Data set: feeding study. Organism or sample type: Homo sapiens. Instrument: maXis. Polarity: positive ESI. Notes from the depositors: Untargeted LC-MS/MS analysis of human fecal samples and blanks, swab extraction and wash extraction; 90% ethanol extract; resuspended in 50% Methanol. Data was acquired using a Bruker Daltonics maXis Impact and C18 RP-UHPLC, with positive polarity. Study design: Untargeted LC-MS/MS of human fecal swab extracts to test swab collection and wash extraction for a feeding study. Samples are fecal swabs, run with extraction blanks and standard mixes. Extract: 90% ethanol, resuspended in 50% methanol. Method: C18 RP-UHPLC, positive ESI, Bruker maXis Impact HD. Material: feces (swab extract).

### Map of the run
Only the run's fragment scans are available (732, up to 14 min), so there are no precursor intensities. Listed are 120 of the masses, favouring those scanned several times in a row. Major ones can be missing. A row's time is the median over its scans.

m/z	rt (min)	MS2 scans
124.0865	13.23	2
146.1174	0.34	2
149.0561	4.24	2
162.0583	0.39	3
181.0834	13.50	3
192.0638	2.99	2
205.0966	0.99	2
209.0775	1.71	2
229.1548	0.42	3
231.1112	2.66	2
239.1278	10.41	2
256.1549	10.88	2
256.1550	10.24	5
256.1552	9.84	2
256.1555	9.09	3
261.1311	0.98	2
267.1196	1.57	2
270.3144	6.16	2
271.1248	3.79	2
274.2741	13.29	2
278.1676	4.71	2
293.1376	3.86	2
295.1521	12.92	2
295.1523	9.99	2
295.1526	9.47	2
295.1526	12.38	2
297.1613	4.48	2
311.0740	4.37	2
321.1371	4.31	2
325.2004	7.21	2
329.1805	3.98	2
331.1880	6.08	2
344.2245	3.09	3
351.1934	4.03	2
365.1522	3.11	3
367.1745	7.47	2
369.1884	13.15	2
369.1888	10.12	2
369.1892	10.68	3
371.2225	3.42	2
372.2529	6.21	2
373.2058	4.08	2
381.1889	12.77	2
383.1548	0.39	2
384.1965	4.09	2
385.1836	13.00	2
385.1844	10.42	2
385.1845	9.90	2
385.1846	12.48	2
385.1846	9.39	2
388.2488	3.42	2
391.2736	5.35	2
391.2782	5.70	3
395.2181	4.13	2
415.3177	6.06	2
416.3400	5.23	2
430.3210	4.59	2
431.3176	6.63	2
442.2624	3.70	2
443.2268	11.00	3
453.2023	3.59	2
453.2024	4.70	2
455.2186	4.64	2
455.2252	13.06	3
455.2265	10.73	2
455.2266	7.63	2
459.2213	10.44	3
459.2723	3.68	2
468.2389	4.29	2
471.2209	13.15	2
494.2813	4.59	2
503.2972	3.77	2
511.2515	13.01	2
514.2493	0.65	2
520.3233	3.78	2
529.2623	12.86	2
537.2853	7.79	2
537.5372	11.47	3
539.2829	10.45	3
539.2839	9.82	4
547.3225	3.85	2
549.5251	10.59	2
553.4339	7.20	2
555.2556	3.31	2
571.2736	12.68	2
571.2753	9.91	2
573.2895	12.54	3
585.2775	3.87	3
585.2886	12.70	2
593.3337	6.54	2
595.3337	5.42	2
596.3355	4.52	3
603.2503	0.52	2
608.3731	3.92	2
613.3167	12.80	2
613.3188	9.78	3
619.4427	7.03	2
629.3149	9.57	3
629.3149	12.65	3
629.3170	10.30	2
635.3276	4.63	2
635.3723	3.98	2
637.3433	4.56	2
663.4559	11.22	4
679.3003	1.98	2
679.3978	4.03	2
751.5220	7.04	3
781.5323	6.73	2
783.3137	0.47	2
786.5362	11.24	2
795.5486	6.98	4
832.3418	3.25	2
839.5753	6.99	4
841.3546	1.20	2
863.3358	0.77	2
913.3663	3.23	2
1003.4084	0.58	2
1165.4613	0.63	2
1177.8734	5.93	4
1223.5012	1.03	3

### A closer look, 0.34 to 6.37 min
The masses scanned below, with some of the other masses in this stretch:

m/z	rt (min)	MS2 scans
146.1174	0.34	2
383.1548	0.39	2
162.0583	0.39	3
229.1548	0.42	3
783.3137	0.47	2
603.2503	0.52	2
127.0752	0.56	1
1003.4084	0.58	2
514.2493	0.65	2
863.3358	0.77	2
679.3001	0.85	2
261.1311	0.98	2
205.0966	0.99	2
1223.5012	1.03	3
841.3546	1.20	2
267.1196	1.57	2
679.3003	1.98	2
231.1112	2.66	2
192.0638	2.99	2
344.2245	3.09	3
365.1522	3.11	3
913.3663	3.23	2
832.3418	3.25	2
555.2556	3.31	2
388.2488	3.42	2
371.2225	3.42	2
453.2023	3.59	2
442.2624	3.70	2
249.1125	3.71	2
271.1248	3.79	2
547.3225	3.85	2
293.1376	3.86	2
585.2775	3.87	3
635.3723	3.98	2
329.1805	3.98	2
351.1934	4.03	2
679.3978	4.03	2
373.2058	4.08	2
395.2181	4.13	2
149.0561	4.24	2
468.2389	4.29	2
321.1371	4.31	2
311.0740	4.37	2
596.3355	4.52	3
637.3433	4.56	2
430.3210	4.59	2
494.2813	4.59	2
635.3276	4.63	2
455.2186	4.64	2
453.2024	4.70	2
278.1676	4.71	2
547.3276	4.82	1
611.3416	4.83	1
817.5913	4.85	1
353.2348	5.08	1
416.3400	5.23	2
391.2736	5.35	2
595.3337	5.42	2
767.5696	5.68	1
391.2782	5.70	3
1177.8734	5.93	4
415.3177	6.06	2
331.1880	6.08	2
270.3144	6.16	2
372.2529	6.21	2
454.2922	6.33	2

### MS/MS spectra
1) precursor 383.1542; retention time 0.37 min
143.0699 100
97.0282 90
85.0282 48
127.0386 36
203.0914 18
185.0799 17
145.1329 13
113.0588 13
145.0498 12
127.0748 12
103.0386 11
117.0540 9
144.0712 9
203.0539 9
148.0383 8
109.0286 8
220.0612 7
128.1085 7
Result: Likely formula C15H26O11 ([M+H]+, ion C15H27O11+).
Annotated peaks:
m/z 203.0914 C9H15O5+
m/z 203.0539 C8H11O6+
m/z 185.0799 C9H13O4+
m/z 145.0498 C6H9O4+
m/z 143.0699 C7H11O3+
m/z 127.0748 C7H11O2+
m/z 127.0386 C6H7O3+
m/z 117.0540 C5H9O3+
m/z 113.0588 C6H9O2+
m/z 109.0286 C6H5O2+
m/z 103.0386 C4H7O3+
m/z 97.0282 C5H5O2+
m/z 85.0282 C4H5O2+

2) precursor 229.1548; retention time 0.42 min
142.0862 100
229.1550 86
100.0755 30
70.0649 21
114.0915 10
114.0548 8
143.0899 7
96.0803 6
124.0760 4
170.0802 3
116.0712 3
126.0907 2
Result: Tentatively Tmap, CC(C(=O)N1CCCC1C(=O)[O-])[N+](C)(C)C (C11H21N2O3, [M]+).
Structure candidates, most likely first:
Tmap, CC(C(=O)N1CCCC1C(=O)[O-])[N+](C)(C)C as [M]+ (0.66)
C[N+](C)(C)CCC(=O)N1CCCC1C(=O)O as [M]+ (in silico) (0.03)
none of these (0.31)
Annotated peaks:
m/z 229.1550 precursor
m/z 142.0862 C7H12NO2+ (C4H9NO lost)
m/z 124.0760 C7H10NO+
m/z 114.0915 C6H12NO+
m/z 114.0548 C5H8NO2+
m/z 100.0755 C5H10NO+
m/z 96.0803 C6H10N+
m/z 70.0649 C4H8N+

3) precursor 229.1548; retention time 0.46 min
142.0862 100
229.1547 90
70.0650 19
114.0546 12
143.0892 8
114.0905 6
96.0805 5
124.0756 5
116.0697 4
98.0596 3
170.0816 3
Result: Tentatively Tmap, CC(C(=O)N1CCCC1C(=O)[O-])[N+](C)(C)C (C11H21N2O3, [M]+).
Structure candidates, most likely first:
Tmap, CC(C(=O)N1CCCC1C(=O)[O-])[N+](C)(C)C as [M]+ (0.69)
C[N+](C)(C)CCC(=O)N1CCCC1C(=O)O as [M]+ (in silico) (0.03)
none of these (0.28)
Annotated peaks:
m/z 229.1547 precursor
m/z 142.0862 C7H12NO2+ (C4H9NO lost)
m/z 124.0756 C7H10NO+
m/z 114.0905 C6H12NO+
m/z 114.0546 C5H8NO2+
m/z 96.0805 C6H10N+
m/z 70.0650 C4H8N+

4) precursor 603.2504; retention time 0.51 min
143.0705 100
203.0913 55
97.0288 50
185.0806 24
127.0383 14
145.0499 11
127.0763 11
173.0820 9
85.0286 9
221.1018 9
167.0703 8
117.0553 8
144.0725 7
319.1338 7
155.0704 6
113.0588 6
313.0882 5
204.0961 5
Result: Ion formula probably C24H43O17+.
Annotated peaks:
m/z 319.1338 C21H19O3+
m/z 221.1018 C9H17O6+
m/z 203.0913 C9H15O5+
m/z 185.0806 C9H13O4+
m/z 173.0820 C8H13O4+
m/z 167.0703 C9H11O3+
m/z 155.0704 C8H11O3+
m/z 145.0499 C6H9O4+
m/z 143.0705 C7H11O3+
m/z 127.0763 C7H11O2+
m/z 127.0383 C6H7O3+
m/z 117.0553 C5H9O3+
m/z 113.0588 C6H9O2+
m/z 97.0288 C5H5O2+
m/z 85.0286 C4H5O2+

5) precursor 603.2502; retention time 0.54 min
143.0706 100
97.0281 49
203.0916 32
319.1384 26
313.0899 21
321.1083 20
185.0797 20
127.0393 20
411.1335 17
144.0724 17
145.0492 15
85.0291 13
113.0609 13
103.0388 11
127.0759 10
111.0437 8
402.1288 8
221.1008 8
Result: Ion formula probably C24H43O17+.
Annotated peaks:
m/z 411.1335 C12H27O15+
m/z 321.1083 C20H17O4+
m/z 319.1384 C14H23O8+
m/z 313.0899 C14H17O8+
m/z 221.1008 C9H17O6+
m/z 203.0916 C9H15O5+
m/z 185.0797 C9H13O4+
m/z 145.0492 C6H9O4+
m/z 143.0706 C7H11O3+
m/z 127.0759 C7H11O2+
m/z 127.0393 C6H7O3+
m/z 113.0609 C6H9O2+
m/z 111.0437 C6H7O2+
m/z 103.0388 C4H7O3+
m/z 97.0281 C5H5O2+
m/z 85.0291 C4H5O2+

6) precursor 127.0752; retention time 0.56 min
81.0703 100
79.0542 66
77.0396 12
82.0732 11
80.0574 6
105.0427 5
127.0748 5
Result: Likely formula C7H10O2 ([M+H]+, ion C7H11O2+).
Annotated peaks:
m/z 127.0748 precursor
m/z 81.0703 C6H9+ (CH2O2 lost)
m/z 79.0542 C6H7+ (CH4O2 lost)
m/z 77.0396 C6H5+

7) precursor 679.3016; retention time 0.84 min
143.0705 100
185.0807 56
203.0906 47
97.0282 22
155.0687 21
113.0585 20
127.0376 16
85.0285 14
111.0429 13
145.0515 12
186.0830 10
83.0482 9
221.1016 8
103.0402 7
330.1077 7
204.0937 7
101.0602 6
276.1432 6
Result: Ion formula probably C27H51O19+.
Annotated peaks:
m/z 221.1016 C9H17O6+
m/z 203.0906 C9H15O5+
m/z 185.0807 C9H13O4+
m/z 155.0687 C8H11O3+
m/z 143.0705 C7H11O3+
m/z 127.0376 C6H7O3+
m/z 113.0585 C6H9O2+
m/z 111.0429 C6H7O2+
m/z 103.0402 C4H7O3+
m/z 101.0602 C5H9O2+
m/z 97.0282 C5H5O2+
m/z 85.0285 C4H5O2+
m/z 83.0482 C5H7O+

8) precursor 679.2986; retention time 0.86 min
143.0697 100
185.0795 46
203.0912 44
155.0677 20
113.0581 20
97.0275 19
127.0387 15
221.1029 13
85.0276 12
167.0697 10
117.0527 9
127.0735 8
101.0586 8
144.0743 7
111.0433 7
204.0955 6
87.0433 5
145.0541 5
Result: Likely formula C27H50O19 ([M+H]+, ion C27H51O19+).
Annotated peaks:
m/z 221.1029 C9H17O6+
m/z 203.0912 C9H15O5+
m/z 185.0795 C9H13O4+
m/z 167.0697 C9H11O3+
m/z 143.0697 C7H11O3+
m/z 127.0735 C7H11O2+
m/z 127.0387 C6H7O3+
m/z 117.0527 C5H9O3+
m/z 113.0581 C6H9O2+
m/z 111.0433 C6H7O2+
m/z 101.0586 C5H9O2+
m/z 97.0275 C5H5O2+
m/z 87.0433 C4H7O2+
m/z 85.0276 C4H5O2+

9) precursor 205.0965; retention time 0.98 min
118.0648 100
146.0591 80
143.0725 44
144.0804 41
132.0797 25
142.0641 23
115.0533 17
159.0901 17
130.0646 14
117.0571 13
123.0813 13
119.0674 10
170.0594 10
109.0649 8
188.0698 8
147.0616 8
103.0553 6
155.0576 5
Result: [M+H]+ of C11H12N2O2, probably Tryptophan, NC(Cc1c[nH]c2ccccc12)C(=O)O. Likely class: Indoles and derivatives.
Structure candidates for C11H12N2O2 [M+H]+, most likely first:
Tryptophan, NC(Cc1c[nH]c2ccccc12)C(=O)O (0.71)
none of these (0.29)
Annotated peaks:
m/z 188.0698 C11H10NO2+ (NH3 lost)
m/z 170.0594 C11H8NO+ (H2O + NH3 lost)
m/z 159.0901 C10H11N2+ tryptophan immonium
m/z 146.0591 C9H8NO+ (C2H5NO lost)
m/z 144.0804 C10H10N+ (CH3NO2 lost)
m/z 142.0641 C10H8N+ (CH5NO2 lost)
m/z 132.0797 C9H10N+ (C2H3NO2 lost)
m/z 130.0646 C9H8N+ indolylmethyl (quinolinium)
m/z 118.0648 C8H8N+ (C3H5NO2 lost)
m/z 115.0533 C9H7+ (C2H6N2O2 lost)
m/z 109.0649 C7H9O+ (C4H4N2O lost)
m/z 103.0553 C8H7+

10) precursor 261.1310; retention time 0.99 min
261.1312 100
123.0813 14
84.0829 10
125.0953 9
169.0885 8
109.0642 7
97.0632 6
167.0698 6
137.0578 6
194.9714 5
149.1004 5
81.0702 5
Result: Ion formula probably C10H22NaO6+. This ion alone may not settle the call.
Annotated peaks:
m/z 261.1312 precursor
m/z 125.0953 C8H13O+
m/z 109.0642 C7H9O+
m/z 81.0702 C6H9+

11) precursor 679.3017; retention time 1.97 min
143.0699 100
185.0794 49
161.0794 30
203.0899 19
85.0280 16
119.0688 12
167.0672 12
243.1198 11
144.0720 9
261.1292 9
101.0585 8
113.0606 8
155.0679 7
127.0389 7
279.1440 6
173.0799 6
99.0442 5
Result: Ion formula probably C27H51O19+.
Annotated peaks:
m/z 279.1440 C12H23O7+
m/z 261.1292 C19H17O+
m/z 243.1198 C12H19O5+
m/z 203.0899 C9H15O5+
m/z 185.0794 C9H13O4+
m/z 173.0799 C8H13O4+
m/z 161.0794 C7H13O4+
m/z 155.0679 C8H11O3+
m/z 143.0699 C7H11O3+
m/z 127.0389 C6H7O3+
m/z 119.0688 C5H11O3+
m/z 113.0606 C6H9O2+
m/z 101.0585 C5H9O2+
m/z 99.0442 C5H7O2+
m/z 85.0280 C4H5O2+

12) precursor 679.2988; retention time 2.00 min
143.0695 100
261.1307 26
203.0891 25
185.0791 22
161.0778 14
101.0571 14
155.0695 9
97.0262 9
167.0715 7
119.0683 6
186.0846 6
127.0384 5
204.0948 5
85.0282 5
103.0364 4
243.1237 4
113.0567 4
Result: Ion formula probably C27H51O19+.
Annotated peaks:
m/z 261.1307 C12H21O6+
m/z 243.1237 C12H19O5+
m/z 203.0891 C9H15O5+
m/z 185.0791 C9H13O4+
m/z 167.0715 C9H11O3+
m/z 155.0695 C8H11O3+
m/z 143.0695 C7H11O3+
m/z 127.0384 C6H7O3+
m/z 119.0683 C5H11O3+
m/z 97.0262 C5H5O2+
m/z 85.0282 C4H5O2+

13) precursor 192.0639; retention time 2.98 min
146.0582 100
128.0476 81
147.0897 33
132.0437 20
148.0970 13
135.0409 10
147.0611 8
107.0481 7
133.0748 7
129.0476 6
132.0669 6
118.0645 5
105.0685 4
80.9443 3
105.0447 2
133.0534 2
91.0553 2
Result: [M+H]+ of C10H9NO3, probably (2-oxo-2,3-dihydro-1H-indol-3-yl)acetic acid, O=C(O)CC1C(O)=Nc2ccccc21. Likely class: Indoles and derivatives.
Structure candidates for C10H9NO3 [M+H]+, most likely first:
(2-oxo-2,3-dihydro-1H-indol-3-yl)acetic acid, O=C(O)CC1C(O)=Nc2ccccc21 (0.85)
none of these (0.15)
Annotated peaks:
m/z 146.0582 C9H8NO+ (CH2O2 lost)
m/z 132.0437 C8H6NO+ (C2H4O2 lost)
m/z 128.0476 C9H6N+ (CH2O2 + H2O lost)
m/z 118.0645 C8H8N+ (C2H2O3 lost)
m/z 107.0481 C7H7O+ (C3H3NO2 lost)

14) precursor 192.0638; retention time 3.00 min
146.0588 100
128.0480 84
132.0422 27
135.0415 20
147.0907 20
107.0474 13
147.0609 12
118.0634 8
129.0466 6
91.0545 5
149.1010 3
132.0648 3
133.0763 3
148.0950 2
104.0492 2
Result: [M+H]+ of C10H9NO3, probably (2-oxo-2,3-dihydro-1H-indol-3-yl)acetic acid, O=C(O)CC1C(O)=Nc2ccccc21. Likely class: Indoles and derivatives.
Structure candidates for C10H9NO3 [M+H]+, most likely first:
(2-oxo-2,3-dihydro-1H-indol-3-yl)acetic acid, O=C(O)CC1C(O)=Nc2ccccc21 (0.86)
none of these (0.14)
Annotated peaks:
m/z 146.0588 C9H8NO+ (CH2O2 lost)
m/z 132.0422 C8H6NO+ (C2H4O2 lost)
m/z 128.0480 C9H6N+ (CH2O2 + H2O lost)
m/z 118.0634 C8H8N+ (C2H2O3 lost)
m/z 107.0474 C7H7O+ (C3H3NO2 lost)
m/z 91.0545 C7H7+ benzyl/tropylium

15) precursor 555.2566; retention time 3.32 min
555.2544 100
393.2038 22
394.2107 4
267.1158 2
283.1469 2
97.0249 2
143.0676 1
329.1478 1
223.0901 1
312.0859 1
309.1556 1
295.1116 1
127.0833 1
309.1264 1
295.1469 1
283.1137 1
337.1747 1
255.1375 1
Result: Ion formula probably C29H40NaO9+.
Annotated peaks:
m/z 555.2544 precursor
m/z 329.1478 C21H22NaO2+
m/z 309.1556 C13H25O8+
m/z 143.0676 C5H12NaO3+
m/z 97.0249 C3H6NaO2+

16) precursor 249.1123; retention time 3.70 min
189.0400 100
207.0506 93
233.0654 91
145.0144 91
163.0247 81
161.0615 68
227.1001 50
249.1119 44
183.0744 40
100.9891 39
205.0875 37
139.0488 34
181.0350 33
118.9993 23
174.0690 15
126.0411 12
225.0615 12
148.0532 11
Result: The ion is C14H17O4+. A better scan would help confirm this. Much of the strong signal is not assigned to this ion.

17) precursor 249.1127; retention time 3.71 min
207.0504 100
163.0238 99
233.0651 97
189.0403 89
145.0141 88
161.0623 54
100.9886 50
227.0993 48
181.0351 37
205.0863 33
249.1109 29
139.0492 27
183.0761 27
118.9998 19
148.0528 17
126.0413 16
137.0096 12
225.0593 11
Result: The ion is C14H17O4+. A better scan would help confirm this. Much of the strong signal is not assigned to this ion.

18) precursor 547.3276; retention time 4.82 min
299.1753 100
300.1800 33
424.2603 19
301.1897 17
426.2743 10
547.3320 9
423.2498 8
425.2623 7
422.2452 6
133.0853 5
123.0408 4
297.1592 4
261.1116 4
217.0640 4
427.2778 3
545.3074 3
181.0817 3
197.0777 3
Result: Likely formula C32H42N4O4 ([M+H]+, ion C32H43N4O4+). Likely class: Tetrapyrroles and derivatives.
Annotated peaks:
m/z 547.3320 precursor
m/z 423.2498 C27H35O4+
m/z 301.1897 C18H25N2O2+

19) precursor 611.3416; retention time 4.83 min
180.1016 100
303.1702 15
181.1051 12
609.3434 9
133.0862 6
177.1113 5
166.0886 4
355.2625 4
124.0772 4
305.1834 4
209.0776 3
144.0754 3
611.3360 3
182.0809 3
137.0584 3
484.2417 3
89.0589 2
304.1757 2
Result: Likely formula C33H46N4O7 ([M+H]+, ion C33H47N4O7+). Likely class: Tetrapyrroles and derivatives.
Annotated peaks:
m/z 611.3360 precursor
m/z 180.1016 C10H14NO2+

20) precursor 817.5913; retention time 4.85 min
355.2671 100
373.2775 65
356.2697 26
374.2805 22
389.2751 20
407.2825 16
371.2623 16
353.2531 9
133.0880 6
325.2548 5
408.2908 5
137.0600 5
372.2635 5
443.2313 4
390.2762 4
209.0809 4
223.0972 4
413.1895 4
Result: Ion formula probably C48H81O10+. Much of the strong signal is not assigned to this ion.

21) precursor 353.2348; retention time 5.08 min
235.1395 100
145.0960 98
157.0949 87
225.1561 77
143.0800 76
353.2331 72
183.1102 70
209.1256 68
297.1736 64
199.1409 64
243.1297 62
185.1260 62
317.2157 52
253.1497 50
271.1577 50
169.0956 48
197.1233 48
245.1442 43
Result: Ion formula probably C20H33O5+. A better scan would help confirm this. Much of the strong signal is not assigned to this ion.

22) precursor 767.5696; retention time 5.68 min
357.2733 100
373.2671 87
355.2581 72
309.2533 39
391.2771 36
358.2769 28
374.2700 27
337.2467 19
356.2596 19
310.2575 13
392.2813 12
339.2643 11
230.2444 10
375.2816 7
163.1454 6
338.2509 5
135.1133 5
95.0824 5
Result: Ion formula probably C48H77O7+. What was isolated is the M+2 isotope of that ion.

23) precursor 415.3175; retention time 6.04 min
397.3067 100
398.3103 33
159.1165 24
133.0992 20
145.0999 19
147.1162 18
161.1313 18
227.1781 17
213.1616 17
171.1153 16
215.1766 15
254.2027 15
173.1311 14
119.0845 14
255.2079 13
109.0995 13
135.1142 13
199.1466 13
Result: Likely trihydroxycholestanoic acid, CC(CCCC(C)C1CCC2C3C(O)CC4CC(O)CCC4(C)C3CC(O)C12C)C(=O)O or a close isomer (C27H46O5, [M+H-2H2O]+). Likely class: Steroids and steroid derivatives.
Structure candidates for C27H46O5 [M+H-2H2O]+, most likely first:
trihydroxycholestanoic acid, CC(CCCC(C)C1CCC2C3C(O)CC4CC(O)CCC4(C)C3CC(O)C12C)C(=O)O (0.11)
CC(CCCC(C)C1CC(O)C2C3C(O)CC4CC(O)CCC4(C)C3CCC12C)C(=O)O (0.06)
CCC1C(O)C2C(CC(O)C3(C)C(C(C)CC(C)C(=O)O)CCC23)C2(C)CCC(O)CC12 (0.04)
none of these (0.79)
Annotated peaks:
m/z 397.3067 C27H41O2+ (H2O lost)
m/z 255.2079 C19H27+
m/z 227.1781 C17H23+
m/z 215.1766 C16H23+
m/z 213.1616 C16H21+
m/z 199.1466 C15H19+
m/z 173.1311 C13H17+
m/z 171.1153 C13H15+
m/z 161.1313 C12H17+
m/z 159.1165 C12H15+
m/z 147.1162 C11H15+
m/z 145.0999 C11H13+
m/z 133.0992 C10H13+
m/z 119.0845 C9H11+
m/z 109.0995 C8H13+

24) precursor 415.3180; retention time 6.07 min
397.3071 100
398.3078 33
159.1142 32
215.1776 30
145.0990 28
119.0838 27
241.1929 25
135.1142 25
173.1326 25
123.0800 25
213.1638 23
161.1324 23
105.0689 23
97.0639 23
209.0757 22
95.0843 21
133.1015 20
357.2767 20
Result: Likely trihydroxycholestanoic acid, CC(CCCC(C)C1CCC2C3C(O)CC4CC(O)CCC4(C)C3CC(O)C12C)C(=O)O or a close isomer (C27H46O5, [M+H-2H2O]+). Likely class: Steroids and steroid derivatives.
Structure candidates for C27H46O5 [M+H-2H2O]+, most likely first:
trihydroxycholestanoic acid, CC(CCCC(C)C1CCC2C3C(O)CC4CC(O)CCC4(C)C3CC(O)C12C)C(=O)O (0.10)
CC(CCCC(C)C1CC(O)C2C3C(O)CC4CC(O)CCC4(C)C3CCC12C)C(=O)O (0.06)
CCC1C(O)C2C(CC(O)C3(C)C(C(C)CC(C)C(=O)O)CCC23)C2(C)CCC(O)CC12 (0.04)
none of these (0.80)
Annotated peaks:
m/z 397.3071 C27H41O2+ (H2O lost)
m/z 357.2767 C24H37O2+ (C3H6O lost)
m/z 241.1929 C18H25+
m/z 215.1776 C16H23+
m/z 213.1638 C16H21+
m/z 173.1326 C13H17+
m/z 161.1324 C12H17+
m/z 145.0990 C11H13+
m/z 133.1015 C10H13+
m/z 119.0838 C9H11+
m/z 105.0689 C8H9+
m/z 97.0639 C6H9O+
m/z 95.0843 C7H11+

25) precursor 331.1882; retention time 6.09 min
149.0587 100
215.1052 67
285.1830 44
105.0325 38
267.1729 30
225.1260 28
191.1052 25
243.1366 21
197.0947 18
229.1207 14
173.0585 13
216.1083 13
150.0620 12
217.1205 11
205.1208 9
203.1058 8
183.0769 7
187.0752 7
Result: Tentatively Carnosol, CC(C)c1cc2c(c(O)c1O)C13CCCC(C)(C)C1CC2OC3=O (C20H26O4, [M+H]+).
Structure candidates for C20H26O4 [M+H]+, most likely first:
Carnosol, CC(C)c1cc2c(c(O)c1O)C13CCCC(C)(C)C1CC2OC3=O (0.55)
CC(C)c1cc(O)c2c(c1O)C1CC3C(C)(C)CCCC23C(=O)O1 (0.13)
CC(C)C1=CC(=O)C2=C(CCC3C(C)(C(=O)O)CCCC23C)C1=O (0.06)
CC(C)c1c(O)cc2c(c1O)C1CC3C(C)(C)CCCC23C(=O)O1 (0.05)
none of these (0.21)
Annotated peaks:
m/z 285.1830 C19H25O2+ (CH2O2 lost)
m/z 267.1729 C19H23O+ (CH2O2 + H2O lost)
m/z 243.1366 C16H19O2+ (C4H8O2 lost)
m/z 229.1207 C15H17O2+
m/z 225.1260 C16H17O+
m/z 217.1205 C14H17O2+
m/z 215.1052 C14H15O2+
m/z 205.1208 C13H17O2+
m/z 203.1058 C13H15O2+
m/z 197.0947 C14H13O+
m/z 191.1052 C12H15O2+
m/z 187.0752 C12H11O2+
m/z 173.0585 C11H9O2+
m/z 149.0587 C9H9O2+
m/z 105.0325 C7H5O+

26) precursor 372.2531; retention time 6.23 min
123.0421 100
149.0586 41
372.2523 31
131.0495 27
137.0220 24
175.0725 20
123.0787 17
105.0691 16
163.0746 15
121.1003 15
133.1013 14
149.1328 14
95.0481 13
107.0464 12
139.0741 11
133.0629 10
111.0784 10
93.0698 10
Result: Ion formula probably C23H34NO3+.
Annotated peaks:
m/z 372.2523 precursor
m/z 163.0746 C10H11O2+
m/z 149.1328 C11H17+
m/z 149.0586 C9H9O2+
m/z 139.0741 C8H11O2+
m/z 137.0220 C7H5O3+
m/z 133.1013 C10H13+
m/z 133.0629 C9H9O+
m/z 131.0495 C9H7O+
m/z 121.1003 C9H13+
m/z 111.0784 C7H11O+
m/z 105.0691 C8H9+
m/z 95.0481 C6H7O+
m/z 93.0698 C7H9+

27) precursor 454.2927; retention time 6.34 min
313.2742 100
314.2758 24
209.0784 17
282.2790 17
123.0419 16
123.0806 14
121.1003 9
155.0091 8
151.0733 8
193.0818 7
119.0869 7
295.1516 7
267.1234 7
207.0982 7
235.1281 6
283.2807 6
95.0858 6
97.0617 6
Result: A weak lead: LPE 16:0, C21H44NO7P, [M+H]+.
Annotated peaks:
m/z 313.2742 C19H37O3+
m/z 282.2790 C18H36NO+
m/z 209.0784 C11H13O4+
m/z 155.0091 C3H8O5P+
m/z 151.0733 C9H11O2+
m/z 121.1003 C9H13+
m/z 119.0869 C9H11+
m/z 95.0858 C7H11+

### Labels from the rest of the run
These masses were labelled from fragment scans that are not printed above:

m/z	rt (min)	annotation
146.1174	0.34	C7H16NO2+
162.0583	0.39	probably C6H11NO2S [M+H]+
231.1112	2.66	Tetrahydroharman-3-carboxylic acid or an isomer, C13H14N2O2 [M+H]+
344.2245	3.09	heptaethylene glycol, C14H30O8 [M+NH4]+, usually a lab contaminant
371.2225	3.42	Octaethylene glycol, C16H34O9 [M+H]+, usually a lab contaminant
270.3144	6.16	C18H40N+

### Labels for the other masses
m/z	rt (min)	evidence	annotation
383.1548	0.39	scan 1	probably C15H26O11 [M+H]+
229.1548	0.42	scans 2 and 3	tentatively Tmap, C11H21N2O3 [M]+
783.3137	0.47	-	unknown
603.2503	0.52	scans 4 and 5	tentatively C24H43O17+
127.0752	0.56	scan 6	probably C7H10O2 [M+H]+
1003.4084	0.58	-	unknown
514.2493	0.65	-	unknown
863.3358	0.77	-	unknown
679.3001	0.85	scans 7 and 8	probably C27H50O19 [M+H]+
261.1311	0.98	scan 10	tentatively C10H22NaO6+
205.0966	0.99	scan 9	likely Tryptophan, C11H12N2O2 [M+H]+
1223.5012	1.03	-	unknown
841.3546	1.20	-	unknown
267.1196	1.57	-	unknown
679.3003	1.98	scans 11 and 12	tentatively C27H51O19+
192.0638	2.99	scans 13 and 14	likely (2-oxo-2,3-dihydro-1H-indol-3-yl)acetic acid, C10H9NO3 [M+H]+
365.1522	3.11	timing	probably [M+K]+ of the molecule that gives 344.2245 (heptaethylene glycol), usually a lab contaminant
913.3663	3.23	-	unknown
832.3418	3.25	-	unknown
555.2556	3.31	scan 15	tentatively C29H40NaO9+
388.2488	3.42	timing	probably [M+NH4]+ of the molecule that gives 371.2225 (Octaethylene glycol), usually a lab contaminant
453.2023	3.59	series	probably a PEG-type polymer or detergent, in a series with steps of C2H4O
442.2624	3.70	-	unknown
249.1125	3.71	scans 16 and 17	probably C14H17O4+ (the spectrum may be mixed), in a PEG-type series, so probably a contaminant
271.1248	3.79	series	probably a PEG-type polymer or detergent, in a series with steps of C2H4O
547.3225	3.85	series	probably a PEG-type polymer or detergent, in a series with steps of C2H4O
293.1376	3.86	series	probably a PEG-type polymer or detergent, in a series with steps of C2H4O
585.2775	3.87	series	probably a PEG-type polymer or detergent, in a series with steps of C2H4O
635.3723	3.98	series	probably a PEG-type polymer or detergent, in a series with steps of C2H4O
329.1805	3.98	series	probably a PEG-type polymer or detergent, in a series with steps of C2H4O
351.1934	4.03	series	probably a PEG-type polymer or detergent, in a series with steps of C2H4O
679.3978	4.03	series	probably a PEG-type polymer or detergent, in a series with steps of C2H4O
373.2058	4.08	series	probably a PEG-type polymer or detergent, in a series with steps of C2H4O
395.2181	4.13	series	probably a PEG-type polymer or detergent, in a series with steps of C2H4O
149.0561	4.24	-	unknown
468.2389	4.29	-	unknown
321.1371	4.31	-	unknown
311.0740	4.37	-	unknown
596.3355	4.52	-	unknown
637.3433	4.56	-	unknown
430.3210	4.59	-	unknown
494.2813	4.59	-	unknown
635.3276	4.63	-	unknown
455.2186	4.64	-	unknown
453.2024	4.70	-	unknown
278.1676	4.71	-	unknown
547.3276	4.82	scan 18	probably C32H42N4O4 [M+H]+
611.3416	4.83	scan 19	probably C33H46N4O7 [M+H]+
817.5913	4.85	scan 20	tentatively C48H81O10+ (the spectrum may be mixed)
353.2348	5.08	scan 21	tentatively C20H33O5+ (the spectrum may be mixed)
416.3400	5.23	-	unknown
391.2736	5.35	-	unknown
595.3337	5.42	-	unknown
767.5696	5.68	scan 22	perhaps an isotope peak of C48H77O7+
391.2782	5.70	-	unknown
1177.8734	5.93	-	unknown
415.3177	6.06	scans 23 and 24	likely trihydroxycholestanoic acid or an isomer, C27H46O5 [M+H-2H2O]+
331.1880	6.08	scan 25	tentatively Carnosol, C20H26O4 [M+H]+
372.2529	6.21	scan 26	tentatively C23H34NO3+
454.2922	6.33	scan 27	tentatively LPE 16:0, C21H44NO7P [M+H]+

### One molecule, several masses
- At 3.09 min, 2 masses probably come from one molecule, heptaethylene glycol (C14H30O8), usually a lab contaminant: 344.2245 [M+NH4]+ and 365.1522 [M+K]+.
- At 3.42 min, 2 masses probably come from one molecule, Octaethylene glycol (C16H34O9), usually a lab contaminant: 371.2225 [M+H]+ and 388.2488 [M+NH4]+.